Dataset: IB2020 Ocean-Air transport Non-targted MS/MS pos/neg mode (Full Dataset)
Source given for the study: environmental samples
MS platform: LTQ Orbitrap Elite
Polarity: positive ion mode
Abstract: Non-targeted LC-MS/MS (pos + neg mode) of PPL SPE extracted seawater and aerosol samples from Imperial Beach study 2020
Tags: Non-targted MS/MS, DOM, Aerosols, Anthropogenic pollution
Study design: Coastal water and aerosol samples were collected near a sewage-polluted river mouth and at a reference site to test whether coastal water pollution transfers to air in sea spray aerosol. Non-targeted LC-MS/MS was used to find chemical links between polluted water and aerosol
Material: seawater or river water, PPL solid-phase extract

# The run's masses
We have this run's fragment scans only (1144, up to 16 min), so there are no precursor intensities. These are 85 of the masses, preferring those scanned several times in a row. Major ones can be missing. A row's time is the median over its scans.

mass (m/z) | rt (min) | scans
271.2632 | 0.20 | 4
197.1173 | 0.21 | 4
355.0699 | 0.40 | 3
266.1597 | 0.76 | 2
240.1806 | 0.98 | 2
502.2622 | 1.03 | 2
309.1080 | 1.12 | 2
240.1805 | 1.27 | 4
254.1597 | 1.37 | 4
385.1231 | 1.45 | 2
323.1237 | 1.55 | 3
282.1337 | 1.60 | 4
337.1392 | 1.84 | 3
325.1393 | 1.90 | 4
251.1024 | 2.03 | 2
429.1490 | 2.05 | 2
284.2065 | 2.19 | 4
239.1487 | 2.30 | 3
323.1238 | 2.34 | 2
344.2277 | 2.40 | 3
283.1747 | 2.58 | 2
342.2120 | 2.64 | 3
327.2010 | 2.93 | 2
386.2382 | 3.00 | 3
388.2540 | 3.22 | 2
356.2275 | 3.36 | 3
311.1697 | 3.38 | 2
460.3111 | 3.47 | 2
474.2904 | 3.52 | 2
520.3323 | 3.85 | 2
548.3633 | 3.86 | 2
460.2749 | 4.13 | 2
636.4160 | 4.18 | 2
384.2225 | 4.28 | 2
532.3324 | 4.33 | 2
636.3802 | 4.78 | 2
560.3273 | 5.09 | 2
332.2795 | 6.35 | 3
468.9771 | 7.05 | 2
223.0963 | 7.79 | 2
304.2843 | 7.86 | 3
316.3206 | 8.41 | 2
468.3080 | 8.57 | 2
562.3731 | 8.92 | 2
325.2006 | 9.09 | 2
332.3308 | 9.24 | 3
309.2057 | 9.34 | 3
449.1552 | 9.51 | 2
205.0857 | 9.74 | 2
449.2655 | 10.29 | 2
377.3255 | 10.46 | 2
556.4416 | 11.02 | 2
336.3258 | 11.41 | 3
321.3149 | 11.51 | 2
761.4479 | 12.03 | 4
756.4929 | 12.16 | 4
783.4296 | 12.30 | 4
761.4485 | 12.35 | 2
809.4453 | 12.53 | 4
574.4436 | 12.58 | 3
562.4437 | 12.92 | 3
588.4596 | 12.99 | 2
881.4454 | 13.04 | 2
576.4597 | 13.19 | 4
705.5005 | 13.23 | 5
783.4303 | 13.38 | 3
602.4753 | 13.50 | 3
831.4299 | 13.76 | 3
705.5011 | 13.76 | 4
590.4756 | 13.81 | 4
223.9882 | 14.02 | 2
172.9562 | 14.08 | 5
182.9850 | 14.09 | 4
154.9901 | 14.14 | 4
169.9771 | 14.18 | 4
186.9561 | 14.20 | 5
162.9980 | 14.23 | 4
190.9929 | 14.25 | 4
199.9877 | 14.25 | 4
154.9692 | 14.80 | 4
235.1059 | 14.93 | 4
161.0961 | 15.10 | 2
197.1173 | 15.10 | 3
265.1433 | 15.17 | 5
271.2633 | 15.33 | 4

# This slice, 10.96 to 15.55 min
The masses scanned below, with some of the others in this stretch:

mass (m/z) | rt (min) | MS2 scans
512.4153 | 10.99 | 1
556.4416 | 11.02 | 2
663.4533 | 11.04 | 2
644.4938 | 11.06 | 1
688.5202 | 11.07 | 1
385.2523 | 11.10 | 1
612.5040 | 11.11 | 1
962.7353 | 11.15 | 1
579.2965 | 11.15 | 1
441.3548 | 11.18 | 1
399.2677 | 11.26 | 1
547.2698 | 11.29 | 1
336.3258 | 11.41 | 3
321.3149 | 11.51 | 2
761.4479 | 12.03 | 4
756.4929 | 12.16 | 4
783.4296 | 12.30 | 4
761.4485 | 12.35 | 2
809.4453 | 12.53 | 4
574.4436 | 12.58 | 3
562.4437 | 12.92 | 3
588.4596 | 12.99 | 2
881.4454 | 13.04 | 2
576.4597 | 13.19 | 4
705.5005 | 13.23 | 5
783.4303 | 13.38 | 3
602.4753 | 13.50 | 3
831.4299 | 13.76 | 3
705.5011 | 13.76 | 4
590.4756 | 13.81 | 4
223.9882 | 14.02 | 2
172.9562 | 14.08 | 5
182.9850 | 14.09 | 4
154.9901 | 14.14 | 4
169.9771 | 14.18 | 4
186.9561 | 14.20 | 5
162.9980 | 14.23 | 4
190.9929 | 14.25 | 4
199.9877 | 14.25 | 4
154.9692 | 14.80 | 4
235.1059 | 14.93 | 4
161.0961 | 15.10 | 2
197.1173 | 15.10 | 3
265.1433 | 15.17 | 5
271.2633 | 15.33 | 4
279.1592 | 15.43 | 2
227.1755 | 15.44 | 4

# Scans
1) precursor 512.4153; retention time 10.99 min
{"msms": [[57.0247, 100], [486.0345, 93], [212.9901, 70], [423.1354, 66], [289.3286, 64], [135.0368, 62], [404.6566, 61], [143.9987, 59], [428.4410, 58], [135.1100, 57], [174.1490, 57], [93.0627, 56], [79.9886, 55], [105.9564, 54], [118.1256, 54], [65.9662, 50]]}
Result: Composition C26H58NO8+; not identified further. A better scan would help confirm this.

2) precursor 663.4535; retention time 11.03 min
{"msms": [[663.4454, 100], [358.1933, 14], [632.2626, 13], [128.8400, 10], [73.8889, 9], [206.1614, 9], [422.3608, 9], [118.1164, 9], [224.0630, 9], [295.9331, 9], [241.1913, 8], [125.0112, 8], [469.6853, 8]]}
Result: Tentative composition C42H64O4P+. A better scan would help confirm this.

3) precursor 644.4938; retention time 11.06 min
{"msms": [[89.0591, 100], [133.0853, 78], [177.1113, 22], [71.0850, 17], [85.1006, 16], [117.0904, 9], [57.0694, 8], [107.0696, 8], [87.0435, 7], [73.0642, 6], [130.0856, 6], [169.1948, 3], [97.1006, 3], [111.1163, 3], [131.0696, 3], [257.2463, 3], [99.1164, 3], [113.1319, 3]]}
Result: [M+NH4]+ of C32H66O11; a weak lead is CCCCCCCCCCCCOCCOCCOCCOCCOCCOCCOCCOCCOCCOCCO or something close to it. (p = 0.53). Likely class: Organooxygen compounds.
Peak formulas, by exact mass: 177.1113 C8H17O4+; 133.0853 C6H13O3+; 117.0904 C6H13O2+; 107.0696 C4H11O3+; 89.0591 C4H9O2+; 87.0435 C4H7O2+; 85.1006 C6H13+; 73.0642 C4H9O+; 71.0850 C5H11+; 57.0694 C4H9+

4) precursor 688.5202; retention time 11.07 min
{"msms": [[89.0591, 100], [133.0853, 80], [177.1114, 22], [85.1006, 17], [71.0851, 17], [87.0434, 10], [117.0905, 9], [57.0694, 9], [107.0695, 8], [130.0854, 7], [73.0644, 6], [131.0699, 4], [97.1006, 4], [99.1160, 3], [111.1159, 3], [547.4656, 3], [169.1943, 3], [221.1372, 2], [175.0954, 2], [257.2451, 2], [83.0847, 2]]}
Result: [M+NH4]+ of C34H70O12; a weak lead is CCCCCCCCCCCCOCCOCCOCCOCCOCCOCCOCCOCCOCCOCCOCCO or something close to it. (p = 0.56).
Peak formulas, by exact mass: 177.1114 C8H17O4+; 133.0853 C6H13O3+; 117.0905 C6H13O2+; 107.0695 C4H11O3+; 89.0591 C4H9O2+; 87.0434 C4H7O2+; 85.1006 C6H13+; 73.0644 C4H9O+; 71.0851 C5H11+; 57.0694 C4H9+

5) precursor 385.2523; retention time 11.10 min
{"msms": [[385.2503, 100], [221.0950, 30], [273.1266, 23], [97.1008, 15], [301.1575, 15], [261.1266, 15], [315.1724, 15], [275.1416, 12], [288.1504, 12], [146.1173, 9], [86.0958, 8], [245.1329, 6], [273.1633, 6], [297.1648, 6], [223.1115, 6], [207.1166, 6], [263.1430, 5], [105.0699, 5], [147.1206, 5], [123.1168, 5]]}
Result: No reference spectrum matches. No confident formula. Small ions: 97.1008 C7H13+, 86.0958 C5H12N+. Possible markers: 86.0958 (leucine or isoleucine immonium).

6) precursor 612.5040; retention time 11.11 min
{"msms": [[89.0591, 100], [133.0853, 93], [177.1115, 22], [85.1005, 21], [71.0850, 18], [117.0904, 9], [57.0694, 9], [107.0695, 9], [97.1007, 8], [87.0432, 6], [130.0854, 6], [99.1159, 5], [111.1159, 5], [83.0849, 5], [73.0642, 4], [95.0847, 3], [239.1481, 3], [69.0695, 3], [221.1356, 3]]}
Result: [M+NH4]+ of C32H66O9; a weak lead is CCCCCCCCCCCCCCCCOCCOCCOCCOCCOCCOCCOCCOCCO or something close to it. (p = 0.69). Likely class: Organooxygen compounds.
Peak formulas, by exact mass: 117.0904 C6H13O2+; 111.1159 C8H15+; 107.0695 C4H11O3+; 99.1159 C7H15+; 97.1007 C7H13+; 87.0432 C4H7O2+; 85.1005 C6H13+; 83.0849 C6H11+; 73.0642 C4H9O+; 71.0850 C5H11+; 57.0694 C4H9+

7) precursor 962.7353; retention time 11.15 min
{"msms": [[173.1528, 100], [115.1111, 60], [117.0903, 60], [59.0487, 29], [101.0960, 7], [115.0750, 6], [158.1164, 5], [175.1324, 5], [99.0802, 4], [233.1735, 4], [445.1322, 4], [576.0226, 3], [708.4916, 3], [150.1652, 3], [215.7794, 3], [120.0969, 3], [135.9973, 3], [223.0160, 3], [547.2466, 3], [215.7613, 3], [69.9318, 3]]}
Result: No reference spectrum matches. No confident formula. Small ions: 173.1528 C10H21O2+, 117.0903 C6H13O2+, 115.1111 C7H15O+, 115.0750 C6H11O2+, 101.0960 C6H13O+, 59.0487 C3H7O+.

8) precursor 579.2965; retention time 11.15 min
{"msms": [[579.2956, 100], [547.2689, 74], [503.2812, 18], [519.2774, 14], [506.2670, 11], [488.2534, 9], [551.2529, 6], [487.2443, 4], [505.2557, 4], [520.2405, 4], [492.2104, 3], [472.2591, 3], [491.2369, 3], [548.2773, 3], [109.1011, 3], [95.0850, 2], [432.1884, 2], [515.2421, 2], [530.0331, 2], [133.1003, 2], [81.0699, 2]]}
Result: Tentative composition C35H39N4O4+. (p = 0.70).
Chance of each structure for C35H38N4O4 [M+H]+: C=Cc1c2[nH]c(c1C)C=C1NC(=C3c4[nH]c(c(C)c4C(=O)C3C(=O)OC)C=c3[nH]c(c(C)c3CC)=C2)C(CCC=O)C1C (0.18); C=Cc1c2[nH]c(c1C)C=C1NC(=C3c4[nH]c(c(C)c4C(=O)C3C(=O)OC)C=c3[nH]c(c(C=O)c3CC)=C2)C(CCC)C1C (0.13); C=Cc1c(C)c2cc3nc(cc4nc(cc5[nH]c(cc1[nH]2)c(C)c5CC)C(C)=C4CCC(=O)OC)C(CCC(=O)O)=C3C (0.05); CCc1c(C)c2cc3[nH]c(cc4nc(c5c6nc(cc1[nH]2)C(C)=C6CC5)C(CCC(=O)OC)C4C)c(C)c3C=CC(=O)O (0.03); none of these (0.61)
Peak formulas, by exact mass: 579.2956 C35H39N4O4+ precursor; 547.2689 C34H35N4O3+ (CH4O lost); 506.2670 C34H36NO3+ (CH3N3O lost); 488.2534 C32H32N4O+•

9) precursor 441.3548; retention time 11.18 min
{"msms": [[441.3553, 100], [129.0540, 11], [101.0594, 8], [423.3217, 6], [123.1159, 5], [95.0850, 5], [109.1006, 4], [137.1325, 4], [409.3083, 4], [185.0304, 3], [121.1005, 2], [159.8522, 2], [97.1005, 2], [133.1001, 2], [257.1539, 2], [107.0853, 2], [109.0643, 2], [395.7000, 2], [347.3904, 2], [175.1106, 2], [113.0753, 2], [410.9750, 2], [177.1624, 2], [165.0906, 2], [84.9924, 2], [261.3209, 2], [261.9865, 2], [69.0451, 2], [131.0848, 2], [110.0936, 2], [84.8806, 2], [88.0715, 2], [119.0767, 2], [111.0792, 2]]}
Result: Likely formula C24H50O5 ([M+Na]+, ion C24H50NaO5+). This ion alone may not settle the call. (p = 0.91).
Peak formulas, by exact mass: 441.3553 C24H50NaO5+ precursor; 177.1624 C13H21+; 137.1325 C10H17+; 133.1001 C10H13+; 131.0848 C10H11+; 129.0540 C6H9O3+; 123.1159 C9H15+; 121.1005 C9H13+; 111.0792 C7H11O+; 109.1006 C8H13+; 109.0643 C7H9O+; 107.0853 C8H11+; 101.0594 C5H9O2+; 97.1005 C7H13+; 95.0850 C7H11+

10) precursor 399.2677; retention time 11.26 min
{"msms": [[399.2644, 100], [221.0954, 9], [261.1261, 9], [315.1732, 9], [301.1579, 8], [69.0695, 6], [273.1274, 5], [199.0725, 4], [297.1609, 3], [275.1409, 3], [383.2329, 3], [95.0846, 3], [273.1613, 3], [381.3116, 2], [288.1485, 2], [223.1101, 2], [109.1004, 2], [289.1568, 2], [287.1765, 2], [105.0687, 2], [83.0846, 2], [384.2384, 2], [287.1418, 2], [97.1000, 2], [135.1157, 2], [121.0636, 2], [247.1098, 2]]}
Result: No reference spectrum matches. Formula candidates: C29H35O+ 0.77. Under C29H35O+: fragments: 315.1732 C23H23O+, 301.1579 C22H21O+, 289.1568 C21H21O+, 287.1418 C21H19O+, 275.1409 C20H19O+, 261.1261 C19H17O+, 247.1098 C18H15O+, 223.1101 C16H15O+, 221.0954 C16H13O+, 135.1157 C10H15+, 121.0636 C8H9O+, 109.1004 C8H13+, 105.0687 C8H9+, 97.1000 C7H13+, 95.0846 C7H11+, 83.0846 C6H11+, 69.0695 C5H9+.

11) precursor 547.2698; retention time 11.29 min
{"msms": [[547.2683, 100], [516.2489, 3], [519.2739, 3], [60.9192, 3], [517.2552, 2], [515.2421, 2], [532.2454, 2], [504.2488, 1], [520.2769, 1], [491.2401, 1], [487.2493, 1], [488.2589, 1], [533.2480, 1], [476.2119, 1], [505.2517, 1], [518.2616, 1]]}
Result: Tentative composition C34H35N4O3+.

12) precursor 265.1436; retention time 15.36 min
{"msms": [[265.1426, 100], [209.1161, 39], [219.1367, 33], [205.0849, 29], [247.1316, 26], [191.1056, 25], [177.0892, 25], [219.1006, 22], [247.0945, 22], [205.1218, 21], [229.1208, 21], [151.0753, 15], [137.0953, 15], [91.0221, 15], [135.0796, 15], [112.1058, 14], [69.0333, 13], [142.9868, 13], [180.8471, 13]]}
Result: Likely formula C15H20O4 ([M+H]+, ion C15H21O4+). (p = 0.86).
Peak formulas, by exact mass: 265.1426 C15H21O4+ precursor; 247.1316 C15H19O3+ (H2O lost); 229.1208 C15H17O2+ (2 H2O lost); 219.1367 C14H19O2+ (CH2O2 lost); 219.1006 C13H15O3+ (C2H6O lost); 209.1161 C12H17O3+ (C3H4O lost); 205.1218 C13H17O2+ (C2H4O2 lost); 205.0849 C12H13O3+ (C3H8O lost); 191.1056 C12H15O2+ (C3H6O2 lost); 177.0892 C11H13O2+ (C4H8O2 lost); 151.0753 C9H11O2+; 137.0953 C9H13O+; 135.0796 C9H11O+; 69.0333 C4H5O+

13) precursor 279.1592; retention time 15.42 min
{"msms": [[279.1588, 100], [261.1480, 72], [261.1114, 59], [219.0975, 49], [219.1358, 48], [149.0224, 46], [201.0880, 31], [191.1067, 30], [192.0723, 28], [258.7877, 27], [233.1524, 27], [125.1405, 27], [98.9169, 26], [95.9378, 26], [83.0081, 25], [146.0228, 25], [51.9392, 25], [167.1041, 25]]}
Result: Tentative composition C16H23O4+.

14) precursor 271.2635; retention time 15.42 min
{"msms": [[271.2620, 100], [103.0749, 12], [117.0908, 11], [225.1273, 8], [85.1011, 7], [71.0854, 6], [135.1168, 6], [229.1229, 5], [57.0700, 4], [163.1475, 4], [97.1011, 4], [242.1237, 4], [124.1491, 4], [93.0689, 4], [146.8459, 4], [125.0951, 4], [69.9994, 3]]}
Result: Likely formula C17H34O2 ([M+H]+, ion C17H35O2+). (p = 0.87).
Peak formulas, by exact mass: 271.2620 C17H35O2+ precursor; 135.1168 C10H15+; 125.0951 C8H13O+; 117.0908 C6H13O2+; 103.0749 C5H11O2+; 97.1011 C7H13+; 93.0689 C7H9+; 85.1011 C6H13+; 71.0854 C5H11+; 57.0700 C4H9+

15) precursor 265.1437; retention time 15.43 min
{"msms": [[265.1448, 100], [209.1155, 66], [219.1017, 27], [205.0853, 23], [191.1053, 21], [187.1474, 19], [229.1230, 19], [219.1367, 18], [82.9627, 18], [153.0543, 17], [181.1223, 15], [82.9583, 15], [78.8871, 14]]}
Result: Tentative composition C15H21O4+. (p = 0.64).
Peak formulas, by exact mass: 265.1448 C15H21O4+ precursor; 219.1367 C14H19O2+ (CH2O2 lost); 209.1155 C12H17O3+ (C3H4O lost); 205.0853 C12H13O3+ (C3H8O lost); 191.1053 C12H15O2+ (C3H6O2 lost); 187.1474 C14H19+ (CH2O4 lost); 181.1223 C11H17O2+ (C4H4O2 lost); 153.0543 C8H9O3+

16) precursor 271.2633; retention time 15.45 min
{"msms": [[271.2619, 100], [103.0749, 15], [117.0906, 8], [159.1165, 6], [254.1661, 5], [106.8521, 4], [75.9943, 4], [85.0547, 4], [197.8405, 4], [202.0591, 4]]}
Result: Composition C17H35O2+; not identified further. A better scan would help confirm this.

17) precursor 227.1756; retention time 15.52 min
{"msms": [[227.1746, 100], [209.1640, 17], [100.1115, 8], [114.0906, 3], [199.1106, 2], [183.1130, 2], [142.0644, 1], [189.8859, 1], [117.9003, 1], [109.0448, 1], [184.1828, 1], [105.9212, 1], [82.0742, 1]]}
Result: Likely formula C12H22N2O2 ([M+H]+, ion C12H23N2O2+). A better scan would help confirm this. (p = 0.78).
Peak formulas, by exact mass: 227.1746 C12H23N2O2+ precursor; 209.1640 C12H21N2O+ (H2O lost); 114.0906 C6H12NO+; 100.1115 C6H14N+

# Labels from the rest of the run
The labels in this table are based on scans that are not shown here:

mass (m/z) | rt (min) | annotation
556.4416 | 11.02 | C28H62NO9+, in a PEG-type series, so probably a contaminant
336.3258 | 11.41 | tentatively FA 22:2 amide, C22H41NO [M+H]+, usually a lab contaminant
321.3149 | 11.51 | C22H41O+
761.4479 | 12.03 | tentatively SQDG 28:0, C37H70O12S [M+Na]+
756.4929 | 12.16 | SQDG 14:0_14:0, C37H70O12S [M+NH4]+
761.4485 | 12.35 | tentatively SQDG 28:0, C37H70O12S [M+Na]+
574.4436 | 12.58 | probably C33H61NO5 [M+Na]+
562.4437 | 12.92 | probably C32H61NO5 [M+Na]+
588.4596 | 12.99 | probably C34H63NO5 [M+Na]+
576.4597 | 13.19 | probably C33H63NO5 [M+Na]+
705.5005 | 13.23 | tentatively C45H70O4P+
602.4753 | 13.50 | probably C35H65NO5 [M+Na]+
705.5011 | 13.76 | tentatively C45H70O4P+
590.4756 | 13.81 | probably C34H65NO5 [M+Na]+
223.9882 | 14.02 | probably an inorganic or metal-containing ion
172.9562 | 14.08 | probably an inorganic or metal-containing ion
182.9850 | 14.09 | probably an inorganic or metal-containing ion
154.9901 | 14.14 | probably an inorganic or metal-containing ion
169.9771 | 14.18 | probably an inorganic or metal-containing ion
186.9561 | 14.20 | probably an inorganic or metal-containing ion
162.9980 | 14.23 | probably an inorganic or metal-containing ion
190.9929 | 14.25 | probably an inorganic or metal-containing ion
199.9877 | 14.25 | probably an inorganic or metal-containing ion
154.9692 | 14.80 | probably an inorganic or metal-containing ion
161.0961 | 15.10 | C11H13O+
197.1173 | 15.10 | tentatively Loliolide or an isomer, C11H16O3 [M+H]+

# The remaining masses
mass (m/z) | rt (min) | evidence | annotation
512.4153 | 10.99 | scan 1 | probably C26H58NO8+, in a PEG-type series, so probably a contaminant
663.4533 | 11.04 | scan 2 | tentatively C42H64O4P+
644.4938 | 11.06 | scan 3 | tentatively CCCCCCCCCCCCOCCOCCOCCOCCOCCOCCOCCOCCOCCOCCO or an isomer, C32H66O11 [M+NH4]+, usually a lab contaminant
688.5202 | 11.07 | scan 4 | tentatively CCCCCCCCCCCCOCCOCCOCCOCCOCCOCCOCCOCCOCCOCCOCCO or an isomer, C34H70O12 [M+NH4]+, usually a lab contaminant
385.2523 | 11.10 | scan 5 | not assigned
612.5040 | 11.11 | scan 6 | tentatively CCCCCCCCCCCCCCCCOCCOCCOCCOCCOCCOCCOCCOCCO or an isomer, C32H66O9 [M+NH4]+, usually a lab contaminant
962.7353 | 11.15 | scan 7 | not assigned
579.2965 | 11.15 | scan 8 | tentatively C35H39N4O4+
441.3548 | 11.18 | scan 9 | probably C24H50O5 [M+Na]+
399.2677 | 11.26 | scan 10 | not assigned
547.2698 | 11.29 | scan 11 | tentatively C34H35N4O3+
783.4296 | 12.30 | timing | probably [M+2Na-H]+ of the molecule that gives 761.4485 (tentatively SQDG 28:0)
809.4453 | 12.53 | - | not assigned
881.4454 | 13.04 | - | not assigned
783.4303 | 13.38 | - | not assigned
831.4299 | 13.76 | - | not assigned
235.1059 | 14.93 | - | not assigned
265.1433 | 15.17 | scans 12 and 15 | probably C15H20O4 [M+H]+
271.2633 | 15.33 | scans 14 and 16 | probably C17H34O2 [M+H]+
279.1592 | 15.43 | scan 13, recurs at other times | tentatively C16H23O4+ (perhaps background, or a peak's tail)
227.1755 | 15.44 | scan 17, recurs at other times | probably C12H22N2O2 [M+H]+ (perhaps background, or a peak's tail)

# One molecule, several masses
- At 12.35 min, 2 masses probably come from one molecule, tentatively SQDG 28:0 (C37H70O12S): 761.4485 [M+Na]+ and 783.4296 [M+2Na-H]+.